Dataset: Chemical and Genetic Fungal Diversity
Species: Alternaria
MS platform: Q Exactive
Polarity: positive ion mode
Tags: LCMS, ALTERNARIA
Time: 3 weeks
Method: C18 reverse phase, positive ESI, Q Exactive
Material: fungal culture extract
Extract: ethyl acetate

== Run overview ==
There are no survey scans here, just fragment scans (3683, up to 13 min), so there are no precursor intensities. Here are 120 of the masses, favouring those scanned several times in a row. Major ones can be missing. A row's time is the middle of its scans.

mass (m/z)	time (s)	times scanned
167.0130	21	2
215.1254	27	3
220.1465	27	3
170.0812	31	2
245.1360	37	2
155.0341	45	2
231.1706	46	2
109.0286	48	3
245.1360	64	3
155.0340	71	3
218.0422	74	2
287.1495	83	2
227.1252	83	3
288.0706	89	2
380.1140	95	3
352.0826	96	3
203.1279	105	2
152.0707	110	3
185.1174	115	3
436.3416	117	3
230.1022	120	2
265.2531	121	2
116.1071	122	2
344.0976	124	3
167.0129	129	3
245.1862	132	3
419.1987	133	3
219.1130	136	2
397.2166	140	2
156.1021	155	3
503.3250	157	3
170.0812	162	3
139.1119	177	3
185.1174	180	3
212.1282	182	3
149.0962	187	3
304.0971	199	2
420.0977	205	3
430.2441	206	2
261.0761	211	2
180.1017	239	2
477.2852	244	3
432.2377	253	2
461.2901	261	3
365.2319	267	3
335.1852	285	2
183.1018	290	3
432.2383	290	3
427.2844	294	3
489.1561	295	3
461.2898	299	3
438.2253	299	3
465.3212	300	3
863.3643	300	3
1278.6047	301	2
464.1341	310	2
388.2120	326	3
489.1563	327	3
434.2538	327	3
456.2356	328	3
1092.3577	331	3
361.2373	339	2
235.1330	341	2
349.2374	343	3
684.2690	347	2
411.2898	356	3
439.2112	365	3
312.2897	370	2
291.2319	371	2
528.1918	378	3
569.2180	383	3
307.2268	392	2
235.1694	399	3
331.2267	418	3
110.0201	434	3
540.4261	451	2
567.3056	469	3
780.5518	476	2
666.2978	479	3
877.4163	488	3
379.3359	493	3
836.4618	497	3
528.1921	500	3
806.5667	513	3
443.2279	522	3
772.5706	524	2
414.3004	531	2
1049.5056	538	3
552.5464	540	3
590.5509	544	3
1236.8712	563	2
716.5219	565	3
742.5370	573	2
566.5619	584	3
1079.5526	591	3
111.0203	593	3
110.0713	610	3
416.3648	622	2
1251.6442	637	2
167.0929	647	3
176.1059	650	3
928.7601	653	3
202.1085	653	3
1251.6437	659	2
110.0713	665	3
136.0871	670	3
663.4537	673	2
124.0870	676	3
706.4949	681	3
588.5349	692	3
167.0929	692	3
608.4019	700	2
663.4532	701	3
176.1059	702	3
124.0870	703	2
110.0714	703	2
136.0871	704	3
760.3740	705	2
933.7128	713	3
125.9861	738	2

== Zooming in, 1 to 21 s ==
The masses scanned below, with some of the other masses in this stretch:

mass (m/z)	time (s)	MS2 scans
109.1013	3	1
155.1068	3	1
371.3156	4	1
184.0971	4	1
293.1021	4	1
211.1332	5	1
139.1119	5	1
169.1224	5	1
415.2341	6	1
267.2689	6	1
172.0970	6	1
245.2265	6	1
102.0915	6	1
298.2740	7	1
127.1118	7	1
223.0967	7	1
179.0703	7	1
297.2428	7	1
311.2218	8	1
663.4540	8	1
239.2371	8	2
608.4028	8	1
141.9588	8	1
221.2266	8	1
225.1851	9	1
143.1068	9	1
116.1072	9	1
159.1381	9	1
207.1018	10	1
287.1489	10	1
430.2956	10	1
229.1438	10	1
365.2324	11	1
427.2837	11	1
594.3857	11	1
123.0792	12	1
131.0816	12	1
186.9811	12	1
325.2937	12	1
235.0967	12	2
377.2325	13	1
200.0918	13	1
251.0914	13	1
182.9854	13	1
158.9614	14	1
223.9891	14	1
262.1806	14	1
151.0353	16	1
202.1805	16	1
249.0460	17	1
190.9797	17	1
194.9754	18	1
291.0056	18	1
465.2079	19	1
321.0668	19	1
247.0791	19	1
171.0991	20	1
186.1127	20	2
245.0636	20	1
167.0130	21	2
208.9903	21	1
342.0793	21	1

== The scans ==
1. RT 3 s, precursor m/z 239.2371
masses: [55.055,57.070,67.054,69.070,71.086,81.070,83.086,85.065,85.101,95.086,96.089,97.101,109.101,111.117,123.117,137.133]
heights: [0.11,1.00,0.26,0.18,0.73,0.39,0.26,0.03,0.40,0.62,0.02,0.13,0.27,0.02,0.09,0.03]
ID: Ion formula C16H31O+; adduct and structure open. Class: Fatty Acyls.
Fragment ions:
- 55.055: C4H7+
- 57.070: C4H9+
- 67.054: C5H7+
- 69.070: C5H9+
- 71.086: C5H11+
- 81.070: C6H9+
- 83.086: C6H11+
- 85.101: C6H13+
- 95.086: C7H11+
- 97.101: C7H13+
- 109.101: C8H13+
- 123.117: C9H15+

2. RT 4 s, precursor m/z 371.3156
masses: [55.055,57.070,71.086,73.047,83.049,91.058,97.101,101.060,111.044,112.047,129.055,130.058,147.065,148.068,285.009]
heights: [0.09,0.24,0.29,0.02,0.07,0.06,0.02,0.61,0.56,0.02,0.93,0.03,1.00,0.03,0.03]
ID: Di(2-ethylhexyl) adipate, C22H42O4, [M+H]+, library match (level 2). SMILES C(OC(=O)CCCCC(=O)OCC(CC)CCCC)C(CC)CCCC.
Fragment ions:
- 55.055: C4H7+
- 57.070: C4H9+ (piece *CCCC)
- 71.086: C5H11+
- 83.049: C5H7O+
- 101.060: C5H9O2+
- 111.044: C6H7O2+
- 129.055: C6H9O3+
- 147.065: C6H11O4+

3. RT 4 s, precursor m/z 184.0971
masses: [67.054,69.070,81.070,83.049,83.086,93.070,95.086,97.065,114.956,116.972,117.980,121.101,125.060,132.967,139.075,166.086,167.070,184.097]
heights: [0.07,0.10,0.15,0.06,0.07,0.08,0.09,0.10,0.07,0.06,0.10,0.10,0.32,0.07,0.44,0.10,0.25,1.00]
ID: Ion formula C9H14NO3+; adduct and structure open.
Fragment ions:
- 67.054: C5H7+
- 69.070: C5H9+
- 81.070: C6H9+
- 83.049: C5H7O+
- 83.086: C6H11+
- 93.070: C7H9+ (C2H5NO3 lost)
- 95.086: C7H11+ (C2H3NO3 lost)
- 97.065: C6H9O+ (C3H5NO2 lost)
- 125.060: C7H9O2+ (C2H5NO lost)
- 139.075: C8H11O2+ (CH3NO lost)
- 166.086: C9H12NO2+ (H2O lost)
- 167.070: C9H11O3+ (NH3 lost)
- 184.097: C9H14NO3+ precursor

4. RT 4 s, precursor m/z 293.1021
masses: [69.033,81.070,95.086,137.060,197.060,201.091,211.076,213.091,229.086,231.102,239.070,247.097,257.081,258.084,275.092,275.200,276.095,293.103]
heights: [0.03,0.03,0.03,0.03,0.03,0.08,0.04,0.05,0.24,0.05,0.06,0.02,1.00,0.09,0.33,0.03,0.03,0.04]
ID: Formula C15H16O6, ion [M+H]+. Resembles Altenuene (C12=CC(O)C(O)CC1(C)OC(=O)c1c(O)cc(OC)cc12) but not peak for peak; possibly an isomer.
Fragment ions:
- 69.033: C4H5O+
- 197.060: C13H9O2+
- 201.091: C13H13O2+ (C2H4O4 lost)
- 211.076: C14H11O2+
- 213.091: C14H13O2+ (CH4O4 lost)
- 229.086: C14H13O3+ (CH2O2 + H2O lost)
- 231.102: C14H15O3+ (CH2O3 lost)
- 239.070: C15H11O3+ (3 H2O lost)
- 257.081: C15H13O4+ (2 H2O lost)
- 275.092: C15H15O5+ (H2O lost)
- 293.103: C15H17O6+ precursor

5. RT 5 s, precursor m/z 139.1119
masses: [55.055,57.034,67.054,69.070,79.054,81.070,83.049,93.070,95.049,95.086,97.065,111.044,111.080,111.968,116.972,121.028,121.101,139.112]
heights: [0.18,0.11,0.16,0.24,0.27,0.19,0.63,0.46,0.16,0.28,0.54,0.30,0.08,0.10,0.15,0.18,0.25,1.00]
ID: Ion formula C9H15O+; adduct and structure open.
Fragment ions:
- 55.055: C4H7+ (C5H8O lost)
- 57.034: C3H5O+ (C6H10 lost)
- 67.054: C5H7+ (C4H8O lost)
- 69.070: C5H9+ (C4H6O lost)
- 79.054: C6H7+ (C3H8O lost)
- 81.070: C6H9+ (C3H6O lost)
- 83.049: C5H7O+ (C4H8 lost)
- 93.070: C7H9+ (C2H6O lost)
- 95.049: C6H7O+ (C3H8 lost)
- 95.086: C7H11+ (C2H4O lost)
- 97.065: C6H9O+ (C3H6 lost)
- 111.080: C7H11O+ (C2H4 lost)
- 121.101: C9H13+ (H2O lost)
- 139.112: C9H15O+ precursor

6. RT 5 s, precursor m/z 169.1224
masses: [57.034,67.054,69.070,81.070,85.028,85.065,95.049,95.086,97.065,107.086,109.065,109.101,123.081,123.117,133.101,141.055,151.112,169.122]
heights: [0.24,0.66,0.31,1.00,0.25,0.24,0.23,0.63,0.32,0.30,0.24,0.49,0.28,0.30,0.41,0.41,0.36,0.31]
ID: Formula only (level 4): ion C10H17O2+; adduct uncertain.
Fragment ions:
- 57.034: C3H5O+
- 67.054: C5H7+
- 69.070: C5H9+
- 81.070: C6H9+ (C4H8O2 lost)
- 85.028: C4H5O2+ (C6H12 lost)
- 85.065: C5H9O+ (C5H8O lost)
- 95.049: C6H7O+ (C4H10O lost)
- 95.086: C7H11+ (C3H6O2 lost)
- 97.065: C6H9O+ (C4H8O lost)
- 107.086: C8H11+ (C2H6O2 lost)
- 109.065: C7H9O+ (C3H8O lost)
- 109.101: C8H13+ (C2H4O2 lost)
- 123.081: C8H11O+ (C2H6O lost)
- 123.117: C9H15+ (CH2O2 lost)
- 133.101: C10H13+ (2 H2O lost)
- 151.112: C10H15O+ (H2O lost)
- 169.122: C10H17O2+ precursor

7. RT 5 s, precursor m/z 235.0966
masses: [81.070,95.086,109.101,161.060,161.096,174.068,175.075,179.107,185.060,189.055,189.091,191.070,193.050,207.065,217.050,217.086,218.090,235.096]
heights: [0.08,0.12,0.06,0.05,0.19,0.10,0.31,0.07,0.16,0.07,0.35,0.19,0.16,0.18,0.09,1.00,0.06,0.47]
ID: Ion C13H15O4+, likely [M+H]+ of C13H14O4; structure open.
Fragment ions:
- 81.070: C6H9+
- 95.086: C7H11+
- 161.060: C10H9O2+ (C3H6O2 lost)
- 161.096: C11H13O+ (C2H2O3 lost)
- 175.075: C11H11O2+ (C2H4O2 lost)
- 179.107: C11H15O2+ (C2O2 lost)
- 185.060: C12H9O2+
- 189.055: C11H9O3+ (C2H6O lost)
- 189.091: C12H13O2+ (CH2O2 lost)
- 191.070: C11H11O3+ (C2H4O lost)
- 193.050: C10H9O4+ (C3H6 lost)
- 207.065: C11H11O4+ (C2H4 lost)
- 217.086: C13H13O3+ (H2O lost)
- 235.096: C13H15O4+ precursor

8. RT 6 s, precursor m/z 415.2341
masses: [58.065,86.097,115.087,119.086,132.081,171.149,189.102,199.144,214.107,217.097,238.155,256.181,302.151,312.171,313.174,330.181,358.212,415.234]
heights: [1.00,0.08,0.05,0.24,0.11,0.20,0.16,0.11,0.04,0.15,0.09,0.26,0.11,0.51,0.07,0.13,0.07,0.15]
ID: Formula C22H30N4O4, ion [M+H]+. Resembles Tentoxin (CC(C)CC1NC(=O)C(C)N(C)C(=O)CNC(=O)C(=Cc2ccccc2)N(C)C1=O) but not peak for peak; possibly an isomer. Compound class: Carboxylic acids and derivatives.
Fragment ions:
- 58.065: C3H8N+
- 86.097: C5H12N+
- 115.087: C5H11N2O+
- 132.081: C9H10N+
- 171.149: C9H19N2O+
- 189.102: C11H13N2O+
- 199.144: C10H19N2O2+
- 217.097: C12H13N2O2+
- 238.155: C12H20N3O2+
- 256.181: C16H22N3+
- 302.151: C16H20N3O3+
- 312.171: C18H22N3O2+
- 330.181: C18H24N3O3+ (C4H7NO lost)
- 358.212: C20H28N3O3+ (C2H3NO lost)
- 415.234: C22H31N4O4+ precursor

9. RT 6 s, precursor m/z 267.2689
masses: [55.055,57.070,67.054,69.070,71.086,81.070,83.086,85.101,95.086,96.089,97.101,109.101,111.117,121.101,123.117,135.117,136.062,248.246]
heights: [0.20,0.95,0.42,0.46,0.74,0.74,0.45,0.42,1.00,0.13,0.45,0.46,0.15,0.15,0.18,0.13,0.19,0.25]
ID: Ion formula C18H35O+; adduct and structure open.
Fragment ions:
- 55.055: C4H7+
- 57.070: C4H9+
- 67.054: C5H7+
- 69.070: C5H9+
- 71.086: C5H11+
- 81.070: C6H9+
- 83.086: C6H11+
- 85.101: C6H13+
- 95.086: C7H11+
- 97.101: C7H13+
- 109.101: C8H13+
- 111.117: C8H15+
- 121.101: C9H13+
- 123.117: C9H15+
- 135.117: C10H15+

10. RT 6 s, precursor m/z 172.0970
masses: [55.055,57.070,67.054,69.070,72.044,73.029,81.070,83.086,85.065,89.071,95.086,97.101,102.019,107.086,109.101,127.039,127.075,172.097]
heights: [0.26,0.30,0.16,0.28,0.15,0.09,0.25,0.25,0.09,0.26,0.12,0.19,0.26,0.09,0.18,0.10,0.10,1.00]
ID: Ion C8H14NO3+, likely [M+H]+ of C8H13NO3; structure open.
Fragment ions:
- 55.055: C4H7+
- 57.070: C4H9+
- 67.054: C5H7+
- 69.070: C5H9+
- 72.044: C3H6NO+
- 73.029: C3H5O2+ (C5H9NO lost)
- 81.070: C6H9+ (C2H5NO3 lost)
- 83.086: C6H11+ (C2H3NO3 lost)
- 85.065: C5H9O+ (C3H5NO2 lost)
- 95.086: C7H11+ (CH3NO3 lost)
- 97.101: C7H13+ (CHNO3 lost)
- 102.019: C3H4NO3+ (C5H10 lost)
- 127.039: C6H7O3+ (C2H7N lost)
- 127.075: C7H11O2+ (CH3NO lost)
- 172.097: C8H14NO3+ precursor

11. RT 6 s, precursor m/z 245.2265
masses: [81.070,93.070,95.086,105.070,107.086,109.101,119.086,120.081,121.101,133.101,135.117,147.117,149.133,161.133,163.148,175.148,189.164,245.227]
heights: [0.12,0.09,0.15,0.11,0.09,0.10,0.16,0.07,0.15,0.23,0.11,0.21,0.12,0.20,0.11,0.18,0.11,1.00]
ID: Formula only (level 4): ion C18H29+; adduct uncertain.
Fragment ions:
- 81.070: C6H9+
- 93.070: C7H9+
- 95.086: C7H11+
- 105.070: C8H9+
- 107.086: C8H11+
- 109.101: C8H13+
- 119.086: C9H11+
- 121.101: C9H13+
- 133.101: C10H13+
- 135.117: C10H15+
- 147.117: C11H15+ (C7H14 lost)
- 149.133: C11H17+ (C7H12 lost)
- 161.133: C12H17+ (C6H12 lost)
- 163.148: C12H19+ (C6H10 lost)
- 175.148: C13H19+ (C5H10 lost)
- 189.164: C14H21+ (C4H8 lost)
- 245.227: C18H29+ precursor

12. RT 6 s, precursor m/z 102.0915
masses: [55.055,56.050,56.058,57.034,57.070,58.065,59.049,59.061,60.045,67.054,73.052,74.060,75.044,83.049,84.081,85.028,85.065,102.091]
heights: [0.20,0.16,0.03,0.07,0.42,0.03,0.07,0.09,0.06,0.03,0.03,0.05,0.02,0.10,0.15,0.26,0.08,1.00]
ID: Ion formula C5H12NO+; adduct and structure open.
Fragment ions:
- 55.055: C4H7+ (CH5NO lost)
- 56.050: C3H6N+ (C2H6O lost)
- 57.034: C3H5O+ (C2H7N lost)
- 57.070: C4H9+ (CH3NO lost)
- 58.065: C3H8N+ (C2H4O lost)
- 59.049: C3H7O+ (C2H5N lost)
- 60.045: C2H6NO+ (C3H6 lost)
- 67.054: C5H7+ (H2O + NH3 lost)
- 74.060: C3H8NO+ (C2H4 lost)
- 84.081: C5H10N+ (H2O lost)
- 85.065: C5H9O+ (NH3 lost)
- 102.091: C5H12NO+ precursor

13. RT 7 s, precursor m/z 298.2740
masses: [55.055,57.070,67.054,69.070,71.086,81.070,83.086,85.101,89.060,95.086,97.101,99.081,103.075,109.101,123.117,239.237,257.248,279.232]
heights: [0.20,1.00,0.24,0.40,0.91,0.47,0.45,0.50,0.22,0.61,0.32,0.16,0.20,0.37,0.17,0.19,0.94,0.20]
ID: Ion formula C18H36NO2+; adduct and structure open.
Fragment ions:
- 55.055: C4H7+
- 57.070: C4H9+
- 67.054: C5H7+
- 69.070: C5H9+
- 71.086: C5H11+
- 81.070: C6H9+
- 83.086: C6H11+
- 85.101: C6H13+
- 95.086: C7H11+
- 97.101: C7H13+
- 99.081: C6H11O+
- 103.075: C5H11O2+
- 109.101: C8H13+
- 123.117: C9H15+
- 239.237: C16H31O+ (C2H5NO lost)
- 257.248: C16H33O2+ (C2H3N lost)

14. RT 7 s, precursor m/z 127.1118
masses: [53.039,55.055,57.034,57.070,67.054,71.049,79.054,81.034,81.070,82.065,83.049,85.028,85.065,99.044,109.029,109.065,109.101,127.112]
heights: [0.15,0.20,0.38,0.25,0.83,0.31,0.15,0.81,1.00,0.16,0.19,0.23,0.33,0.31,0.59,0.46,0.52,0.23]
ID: Ion C8H15O+, likely [M+H]+ of C8H14O; structure open.
Fragment ions:
- 53.039: C4H5+ (C4H10O lost)
- 55.055: C4H7+ (C4H8O lost)
- 57.034: C3H5O+ (C5H10 lost)
- 57.070: C4H9+ (C4H6O lost)
- 67.054: C5H7+ (C3H8O lost)
- 71.049: C4H7O+ (C4H8 lost)
- 79.054: C6H7+
- 81.070: C6H9+ (C2H6O lost)
- 83.049: C5H7O+ (C3H8 lost)
- 85.065: C5H9O+ (C3H6 lost)
- 109.101: C8H13+ (H2O lost)
- 127.112: C8H15O+ precursor

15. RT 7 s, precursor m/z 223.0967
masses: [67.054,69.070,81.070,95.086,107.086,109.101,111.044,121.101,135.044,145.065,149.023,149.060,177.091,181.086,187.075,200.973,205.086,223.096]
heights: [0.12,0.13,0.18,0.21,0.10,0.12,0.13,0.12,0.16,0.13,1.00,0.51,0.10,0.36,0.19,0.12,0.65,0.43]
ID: Ion formula C12H15O4+; adduct and structure open.
Fragment ions:
- 67.054: C5H7+
- 69.070: C5H9+
- 81.070: C6H9+
- 95.086: C7H11+
- 107.086: C8H11+
- 109.101: C8H13+
- 111.044: C6H7O2+
- 121.101: C9H13+
- 135.044: C8H7O2+ (C4H8O2 lost)
- 145.065: C10H9O+ (C2H6O3 lost)
- 149.023: C8H5O3+ (C4H10O lost)
- 149.060: C9H9O2+ (C3H6O2 lost)
- 177.091: C11H13O2+ (CH2O2 lost)
- 181.086: C10H13O3+ (C2H2O lost)
- 187.075: C12H11O2+ (2 H2O lost)
- 205.086: C12H13O3+ (H2O lost)
- 223.096: C12H15O4+ precursor

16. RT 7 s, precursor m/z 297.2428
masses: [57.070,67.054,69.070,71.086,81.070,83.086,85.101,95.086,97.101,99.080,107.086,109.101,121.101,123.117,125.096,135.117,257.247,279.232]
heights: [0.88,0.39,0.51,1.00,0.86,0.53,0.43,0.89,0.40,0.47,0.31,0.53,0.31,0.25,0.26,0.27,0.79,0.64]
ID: Ion formula C18H33O3+; adduct and structure open.
Fragment ions:
- 57.070: C4H9+
- 67.054: C5H7+
- 69.070: C5H9+
- 71.086: C5H11+
- 81.070: C6H9+
- 83.086: C6H11+
- 85.101: C6H13+
- 95.086: C7H11+
- 97.101: C7H13+
- 99.080: C6H11O+
- 107.086: C8H11+
- 109.101: C8H13+
- 121.101: C9H13+
- 123.117: C9H15+
- 125.096: C8H13O+
- 135.117: C10H15+
- 279.232: C18H31O2+ (H2O lost)

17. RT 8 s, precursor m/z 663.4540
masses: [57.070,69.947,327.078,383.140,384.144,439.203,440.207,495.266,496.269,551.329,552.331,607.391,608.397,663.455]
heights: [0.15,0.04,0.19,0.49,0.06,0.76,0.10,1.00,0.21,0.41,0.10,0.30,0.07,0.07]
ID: C42H63O4P, seen as [M+H]+. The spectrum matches Tris(2,4-di-tert-butylphenyl)phosphate, CC(C)(C)c1ccc(OP(=O)(Oc2ccc(C(C)(C)C)cc2C(C)(C)C)Oc2ccc(C(C)(C)C)cc2C(C)(C)C)c(C(C)(C)C)c1 (MSI level 2). Class: Organic phosphoric acids and derivatives.
Fragment ions:
- 327.078: C18H16O4P+
- 383.140: C22H24O4P+
- 439.203: C26H32O4P+
- 495.266: C30H40O4P+
- 551.329: C34H48O4P+
- 607.391: C38H56O4P+ (C4H8 lost)
- 663.455: C42H64O4P+ precursor

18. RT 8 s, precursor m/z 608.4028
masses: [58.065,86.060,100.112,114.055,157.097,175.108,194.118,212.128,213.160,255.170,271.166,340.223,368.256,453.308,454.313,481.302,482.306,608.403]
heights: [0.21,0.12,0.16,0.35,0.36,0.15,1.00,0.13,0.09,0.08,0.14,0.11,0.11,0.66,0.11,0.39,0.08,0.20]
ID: Ion C31H54N5O7+, likely [M+H]+ of C31H53N5O7; structure open. Class: Peptidomimetics.
Ranked candidates for C31H53N5O7 [M+H]+:
- CCC(C)C1NC(=O)C2CCCN2C(=O)C(C(C)CC)OC(=O)CCNC(=O)C(C)N(C)C(=O)C(C(C)CC)N(C)C1=O (0.07)
- CCC(C)C1N=C(O)C2CCCN2C(=O)C(CC(C)C)OC(=O)CCN=C(O)C(C)N(C)C(=O)C(C(C)CC)N(C)C1=O (0.06)
- none of these (0.87)
Fragment ions:
- 58.065: C3H8N+
- 86.060: C4H8NO+
- 100.112: C6H14N+
- 114.055: C5H8NO2+
- 157.097: C7H13N2O2+
- 175.108: C7H15N2O3+
- 194.118: C11H16NO2+
- 212.128: C11H18NO3+
- 213.160: C11H21N2O2+
- 255.170: C13H23N2O3+
- 271.166: C13H23N2O4+
- 340.223: C17H30N3O4+
- 453.308: C23H41N4O5+
- 481.302: C24H41N4O6+
- 608.403: C31H54N5O7+ precursor

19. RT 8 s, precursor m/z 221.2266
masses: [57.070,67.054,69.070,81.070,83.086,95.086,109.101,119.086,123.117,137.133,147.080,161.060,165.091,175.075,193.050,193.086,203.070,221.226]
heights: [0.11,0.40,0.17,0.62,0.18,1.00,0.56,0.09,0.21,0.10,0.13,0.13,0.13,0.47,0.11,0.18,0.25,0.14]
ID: Ion formula C16H29+; adduct and structure open.
Ranked candidates for C16H30O [M+H-H2O]+:
- hexadeca-1,3-dien-6-ol, C=CC=CCC(O)CCCCCCCCCC (0.05)
- none of these (0.95)
Fragment ions:
- 57.070: C4H9+
- 67.054: C5H7+
- 69.070: C5H9+
- 81.070: C6H9+
- 83.086: C6H11+
- 95.086: C7H11+
- 109.101: C8H13+
- 123.117: C9H15+ (C7H14 lost)
- 137.133: C10H17+ (C6H12 lost)
- 221.226: C16H29+ precursor

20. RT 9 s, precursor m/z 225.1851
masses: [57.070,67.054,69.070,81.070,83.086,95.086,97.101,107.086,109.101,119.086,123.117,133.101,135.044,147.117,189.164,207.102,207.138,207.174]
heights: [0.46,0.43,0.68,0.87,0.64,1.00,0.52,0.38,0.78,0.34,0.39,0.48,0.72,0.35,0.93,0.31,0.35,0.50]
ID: Ion formula C14H25O2+; adduct and structure open.
Fragment ions:
- 57.070: C4H9+
- 67.054: C5H7+
- 69.070: C5H9+
- 81.070: C6H9+
- 83.086: C6H11+
- 95.086: C7H11+
- 97.101: C7H13+
- 107.086: C8H11+
- 109.101: C8H13+
- 119.086: C9H11+
- 123.117: C9H15+
- 147.117: C11H15+
- 189.164: C14H21+ (2 H2O lost)
- 207.174: C14H23O+ (H2O lost)

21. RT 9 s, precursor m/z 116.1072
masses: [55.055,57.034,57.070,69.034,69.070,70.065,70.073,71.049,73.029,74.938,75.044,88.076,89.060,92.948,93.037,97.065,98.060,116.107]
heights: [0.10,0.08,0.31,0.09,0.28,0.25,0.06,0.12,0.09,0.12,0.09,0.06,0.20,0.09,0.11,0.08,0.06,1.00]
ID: Ion formula C6H14NO+; adduct and structure open.
Fragment ions:
- 55.055: C4H7+ (C2H7NO lost)
- 57.034: C3H5O+ (C3H9N lost)
- 57.070: C4H9+ (C2H5NO lost)
- 69.070: C5H9+ (CH5NO lost)
- 70.065: C4H8N+ (C2H6O lost)
- 71.049: C4H7O+ (C2H7N lost)
- 88.076: C4H10NO+ (C2H4 lost)
- 116.107: C6H14NO+ precursor

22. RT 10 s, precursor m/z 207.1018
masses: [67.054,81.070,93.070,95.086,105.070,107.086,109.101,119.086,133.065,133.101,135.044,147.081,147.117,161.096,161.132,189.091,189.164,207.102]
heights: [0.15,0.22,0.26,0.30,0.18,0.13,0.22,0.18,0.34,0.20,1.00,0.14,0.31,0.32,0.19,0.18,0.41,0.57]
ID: Ion formula C12H15O3+; adduct and structure open.
Fragment ions:
- 67.054: C5H7+
- 81.070: C6H9+
- 93.070: C7H9+
- 95.086: C7H11+
- 105.070: C8H9+
- 107.086: C8H11+
- 109.101: C8H13+ (C4H2O3 lost)
- 119.086: C9H11+ (C3H4O3 lost)
- 133.065: C9H9O+ (C3H6O2 lost)
- 133.101: C10H13+ (C2H2O3 lost)
- 135.044: C8H7O2+ (C4H8O lost)
- 147.081: C10H11O+ (C2H4O2 lost)
- 161.096: C11H13O+ (CH2O2 lost)
- 189.091: C12H13O2+ (H2O lost)
- 207.102: C12H15O3+ precursor

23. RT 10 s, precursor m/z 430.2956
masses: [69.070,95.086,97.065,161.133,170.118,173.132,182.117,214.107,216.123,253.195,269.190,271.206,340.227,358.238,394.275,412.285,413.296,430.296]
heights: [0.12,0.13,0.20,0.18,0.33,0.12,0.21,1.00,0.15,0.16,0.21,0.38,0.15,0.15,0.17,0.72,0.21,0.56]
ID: [M+H]+ of C26H39NO4; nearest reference CCC(C)c1c(O)c(C(=O)C2C3C(C)CC(C)CC3C=CC2C2(C)OC2C)c(O)n1C, or a close isomer.
Fragment ions:
- 69.070: C5H9+
- 95.086: C7H11+
- 97.065: C6H9O+
- 161.133: C12H17+
- 170.118: C9H16NO2+
- 182.117: C10H16NO2+
- 214.107: C10H16NO4+
- 340.227: C22H30NO2+ (C4H10O2 lost)
- 358.238: C22H32NO3+ (C4H8O lost)
- 394.275: C26H36NO2+ (2 H2O lost)
- 412.285: C26H38NO3+ (H2O lost)
- 430.296: C26H40NO4+ precursor

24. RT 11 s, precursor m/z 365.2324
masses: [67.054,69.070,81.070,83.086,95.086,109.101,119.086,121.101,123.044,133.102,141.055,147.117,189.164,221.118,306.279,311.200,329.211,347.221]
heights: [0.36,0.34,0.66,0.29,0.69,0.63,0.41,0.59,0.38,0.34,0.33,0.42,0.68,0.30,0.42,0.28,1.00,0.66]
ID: Ion C21H33O5+, likely [M+H]+ of C21H32O5; structure open. Class: Prenol lipids.
Fragment ions:
- 67.054: C5H7+
- 69.070: C5H9+
- 81.070: C6H9+
- 83.086: C6H11+
- 95.086: C7H11+
- 109.101: C8H13+
- 119.086: C9H11+
- 121.101: C9H13+
- 123.044: C7H7O2+
- 133.102: C10H13+
- 141.055: C7H9O3+
- 147.117: C11H15+
- 189.164: C14H21+
- 221.118: C13H17O3+
- 311.200: C21H27O2+ (3 H2O lost)
- 329.211: C21H29O3+ (2 H2O lost)
- 347.221: C21H31O4+ (H2O lost)

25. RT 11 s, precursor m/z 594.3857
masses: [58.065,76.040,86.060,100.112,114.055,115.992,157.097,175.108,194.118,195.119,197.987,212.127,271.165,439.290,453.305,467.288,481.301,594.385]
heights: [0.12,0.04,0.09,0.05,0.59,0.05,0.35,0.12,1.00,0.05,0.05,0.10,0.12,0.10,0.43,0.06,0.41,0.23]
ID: Ion C30H52N5O7+, likely [M+H]+ of C30H51N5O7; structure open. Class: Peptidomimetics.
Fragment ions:
- 58.065: C3H8N+
- 76.040: C2H6NO2+
- 86.060: C4H8NO+
- 100.112: C6H14N+
- 114.055: C5H8NO2+
- 157.097: C7H13N2O2+
- 175.108: C7H15N2O3+
- 194.118: C11H16NO2+
- 212.127: C11H18NO3+
- 271.165: C13H23N2O4+
- 467.288: C23H39N4O6+
- 481.301: C24H41N4O6+
- 594.385: C30H52N5O7+ precursor

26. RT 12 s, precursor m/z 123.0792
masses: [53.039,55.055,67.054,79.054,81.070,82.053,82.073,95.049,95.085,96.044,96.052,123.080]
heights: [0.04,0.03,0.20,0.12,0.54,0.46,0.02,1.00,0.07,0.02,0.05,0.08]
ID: Ion formula C8H11O+; adduct and structure open.
Fragment ions:
- 67.054: C5H7+ (C3H4O lost)
- 79.054: C6H7+ (C2H4O lost)
- 81.070: C6H9+ (C2H2O lost)
- 95.049: C6H7O+ (C2H4 lost)
- 95.085: C7H11+ (CO lost)
- 123.080: C8H11O+ precursor

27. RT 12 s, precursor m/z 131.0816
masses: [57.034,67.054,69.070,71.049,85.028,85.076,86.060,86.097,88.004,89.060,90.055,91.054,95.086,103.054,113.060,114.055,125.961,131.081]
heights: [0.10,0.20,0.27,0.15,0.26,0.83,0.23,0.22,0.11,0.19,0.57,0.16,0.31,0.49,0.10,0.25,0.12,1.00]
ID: Ion formula C5H11N2O2+; adduct and structure open.
Fragment ions:
- 57.034: C3H5O+ (C2H6N2O lost)
- 71.049: C4H7O+ (CH4N2O lost)
- 85.028: C4H5O2+ (CH6N2 lost)
- 85.076: C4H9N2+ (CH2O2 lost)
- 86.060: C4H8NO+ (CH3NO lost)
- 89.060: C4H9O2+ (CH2N2 lost)
- 90.055: C3H8NO2+ (C2H3N lost)
- 114.055: C5H8NO2+ (NH3 lost)
- 131.081: C5H11N2O2+ precursor

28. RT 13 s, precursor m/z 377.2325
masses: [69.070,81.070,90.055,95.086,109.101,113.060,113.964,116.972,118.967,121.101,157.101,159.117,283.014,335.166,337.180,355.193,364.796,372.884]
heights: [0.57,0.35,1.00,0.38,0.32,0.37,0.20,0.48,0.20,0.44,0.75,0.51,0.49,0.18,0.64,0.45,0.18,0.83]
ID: Ion C22H33O5+, likely [M+H]+ of C22H32O5; structure open.

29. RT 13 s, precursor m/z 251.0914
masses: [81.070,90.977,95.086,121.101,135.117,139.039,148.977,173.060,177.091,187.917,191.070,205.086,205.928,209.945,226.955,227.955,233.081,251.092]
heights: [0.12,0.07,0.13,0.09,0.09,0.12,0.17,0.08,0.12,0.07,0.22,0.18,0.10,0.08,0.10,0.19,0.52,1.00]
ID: Ion formula C13H15O5+; adduct and structure open.
Ranked candidates for C13H14O5 [M+H]+:
- Citrinin, CC1=C2C(=COC(C)C2C)C(=O)C(C(=O)O)=C1O (0.34)
- C=C1OC(=O)c2c(O)cc(OC)c(C)c2C1(C)O (0.03)
- none of these (0.63)
Fragment ions:
- 81.070: C6H9+
- 95.086: C7H11+
- 121.101: C9H13+
- 135.117: C10H15+
- 139.039: C7H7O3+
- 173.060: C11H9O2+ (C2H6O3 lost)
- 177.091: C11H13O2+ (C2H2O3 lost)
- 191.070: C11H11O3+ (C2H4O2 lost)
- 205.086: C12H13O3+ (CH2O2 lost)
- 233.081: C13H13O4+ (H2O lost)
- 251.092: C13H15O5+ precursor

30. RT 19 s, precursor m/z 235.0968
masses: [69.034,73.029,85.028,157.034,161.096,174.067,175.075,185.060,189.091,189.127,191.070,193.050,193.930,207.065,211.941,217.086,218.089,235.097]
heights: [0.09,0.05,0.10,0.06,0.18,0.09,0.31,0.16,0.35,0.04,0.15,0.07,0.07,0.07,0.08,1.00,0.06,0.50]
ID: Ion C13H15O4+, likely [M+H]+ of C13H14O4; structure open.
Fragment ions:
- 69.034: C4H5O+
- 73.029: C3H5O2+
- 85.028: C4H5O2+
- 161.096: C11H13O+ (C2H2O3 lost)
- 175.075: C11H11O2+ (C2H4O2 lost)
- 185.060: C12H9O2+
- 189.091: C12H13O2+ (CH2O2 lost)
- 191.070: C11H11O3+ (C2H4O lost)
- 193.050: C10H9O4+ (C3H6 lost)
- 207.065: C11H11O4+ (C2H4 lost)
- 217.086: C13H13O3+ (H2O lost)
- 235.097: C13H15O4+ precursor

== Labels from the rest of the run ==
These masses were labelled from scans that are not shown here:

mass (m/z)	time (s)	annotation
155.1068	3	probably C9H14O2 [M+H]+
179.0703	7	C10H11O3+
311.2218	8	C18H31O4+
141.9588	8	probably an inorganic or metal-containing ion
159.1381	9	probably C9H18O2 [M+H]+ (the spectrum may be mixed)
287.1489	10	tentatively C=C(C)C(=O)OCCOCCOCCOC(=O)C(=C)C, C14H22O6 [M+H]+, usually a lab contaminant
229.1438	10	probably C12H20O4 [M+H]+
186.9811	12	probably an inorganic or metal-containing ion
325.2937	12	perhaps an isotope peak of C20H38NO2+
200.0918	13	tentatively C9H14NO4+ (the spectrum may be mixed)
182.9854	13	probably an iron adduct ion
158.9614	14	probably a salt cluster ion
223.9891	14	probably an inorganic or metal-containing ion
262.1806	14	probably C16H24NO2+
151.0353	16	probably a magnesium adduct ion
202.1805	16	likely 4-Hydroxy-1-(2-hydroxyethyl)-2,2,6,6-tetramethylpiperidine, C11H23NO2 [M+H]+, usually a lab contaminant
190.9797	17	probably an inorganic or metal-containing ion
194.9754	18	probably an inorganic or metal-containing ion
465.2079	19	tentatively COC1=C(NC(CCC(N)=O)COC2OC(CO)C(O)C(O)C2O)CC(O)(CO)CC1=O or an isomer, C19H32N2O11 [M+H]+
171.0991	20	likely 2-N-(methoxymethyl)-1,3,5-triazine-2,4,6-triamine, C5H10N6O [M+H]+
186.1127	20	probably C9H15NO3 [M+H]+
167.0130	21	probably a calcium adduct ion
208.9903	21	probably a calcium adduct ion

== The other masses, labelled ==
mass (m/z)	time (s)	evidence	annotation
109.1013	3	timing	probably [M+H-H2O]+ of the molecule that gives 127.1118 (C8H14O)
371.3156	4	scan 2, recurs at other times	putatively Di(2-ethylhexyl) adipate, C22H42O4 [M+H]+, usually a lab contaminant (perhaps background, or a peak's tail)
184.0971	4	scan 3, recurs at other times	C9H14NO3+ (perhaps background, or a peak's tail)
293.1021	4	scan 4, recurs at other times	tentatively Altenuene or an isomer, C15H16O6 [M+H]+ (perhaps background, or a peak's tail)
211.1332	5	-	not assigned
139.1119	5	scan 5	C9H15O+
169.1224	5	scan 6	C10H17O2+
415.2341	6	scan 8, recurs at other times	tentatively Tentoxin or an isomer, C22H30N4O4 [M+H]+ (perhaps background, or a peak's tail)
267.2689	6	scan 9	C18H35O+
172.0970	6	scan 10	probably C8H13NO3 [M+H]+
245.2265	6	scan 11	C18H29+
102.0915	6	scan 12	C5H12NO+
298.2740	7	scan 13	C18H36NO2+
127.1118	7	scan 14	probably C8H14O [M+H]+
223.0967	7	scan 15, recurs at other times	C12H15O4+ (perhaps background, or a peak's tail)
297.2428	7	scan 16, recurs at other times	C18H33O3+ (perhaps background, or a peak's tail)
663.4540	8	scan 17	putatively Tris(2,4-di-tert-butylphenyl)phosphate, C42H63O4P [M+H]+, usually a lab contaminant
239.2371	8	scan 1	C16H31O+
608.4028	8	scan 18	probably C31H53N5O7 [M+H]+
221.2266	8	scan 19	C16H29+
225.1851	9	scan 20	C14H25O2+
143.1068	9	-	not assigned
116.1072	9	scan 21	C6H14NO+
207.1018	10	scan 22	C12H15O3+
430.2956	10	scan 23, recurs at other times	tentatively CCC(C)c1c(O)c(C(=O)C2C3C(C)CC(C)CC3C=CC2C2(C)OC2C)c(O)n1C or an isomer, C26H39NO4 [M+H]+ (perhaps background, or a peak's tail)
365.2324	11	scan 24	probably C21H32O5 [M+H]+
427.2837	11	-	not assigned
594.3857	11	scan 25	probably C30H51N5O7 [M+H]+
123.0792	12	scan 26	C8H11O+
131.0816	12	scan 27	C5H11N2O2+
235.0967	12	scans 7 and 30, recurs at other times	probably C13H14O4 [M+H]+ (perhaps background, or a peak's tail)
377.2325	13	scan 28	probably C22H32O5 [M+H]+
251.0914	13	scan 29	C13H15O5+
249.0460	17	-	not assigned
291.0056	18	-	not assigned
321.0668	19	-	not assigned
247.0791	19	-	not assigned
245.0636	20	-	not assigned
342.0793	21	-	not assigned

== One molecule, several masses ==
- At 7 s, 2 masses probably come from one molecule, C8H14O: 127.1118 [M+H]+ and 109.1013 [M+H-H2O]+.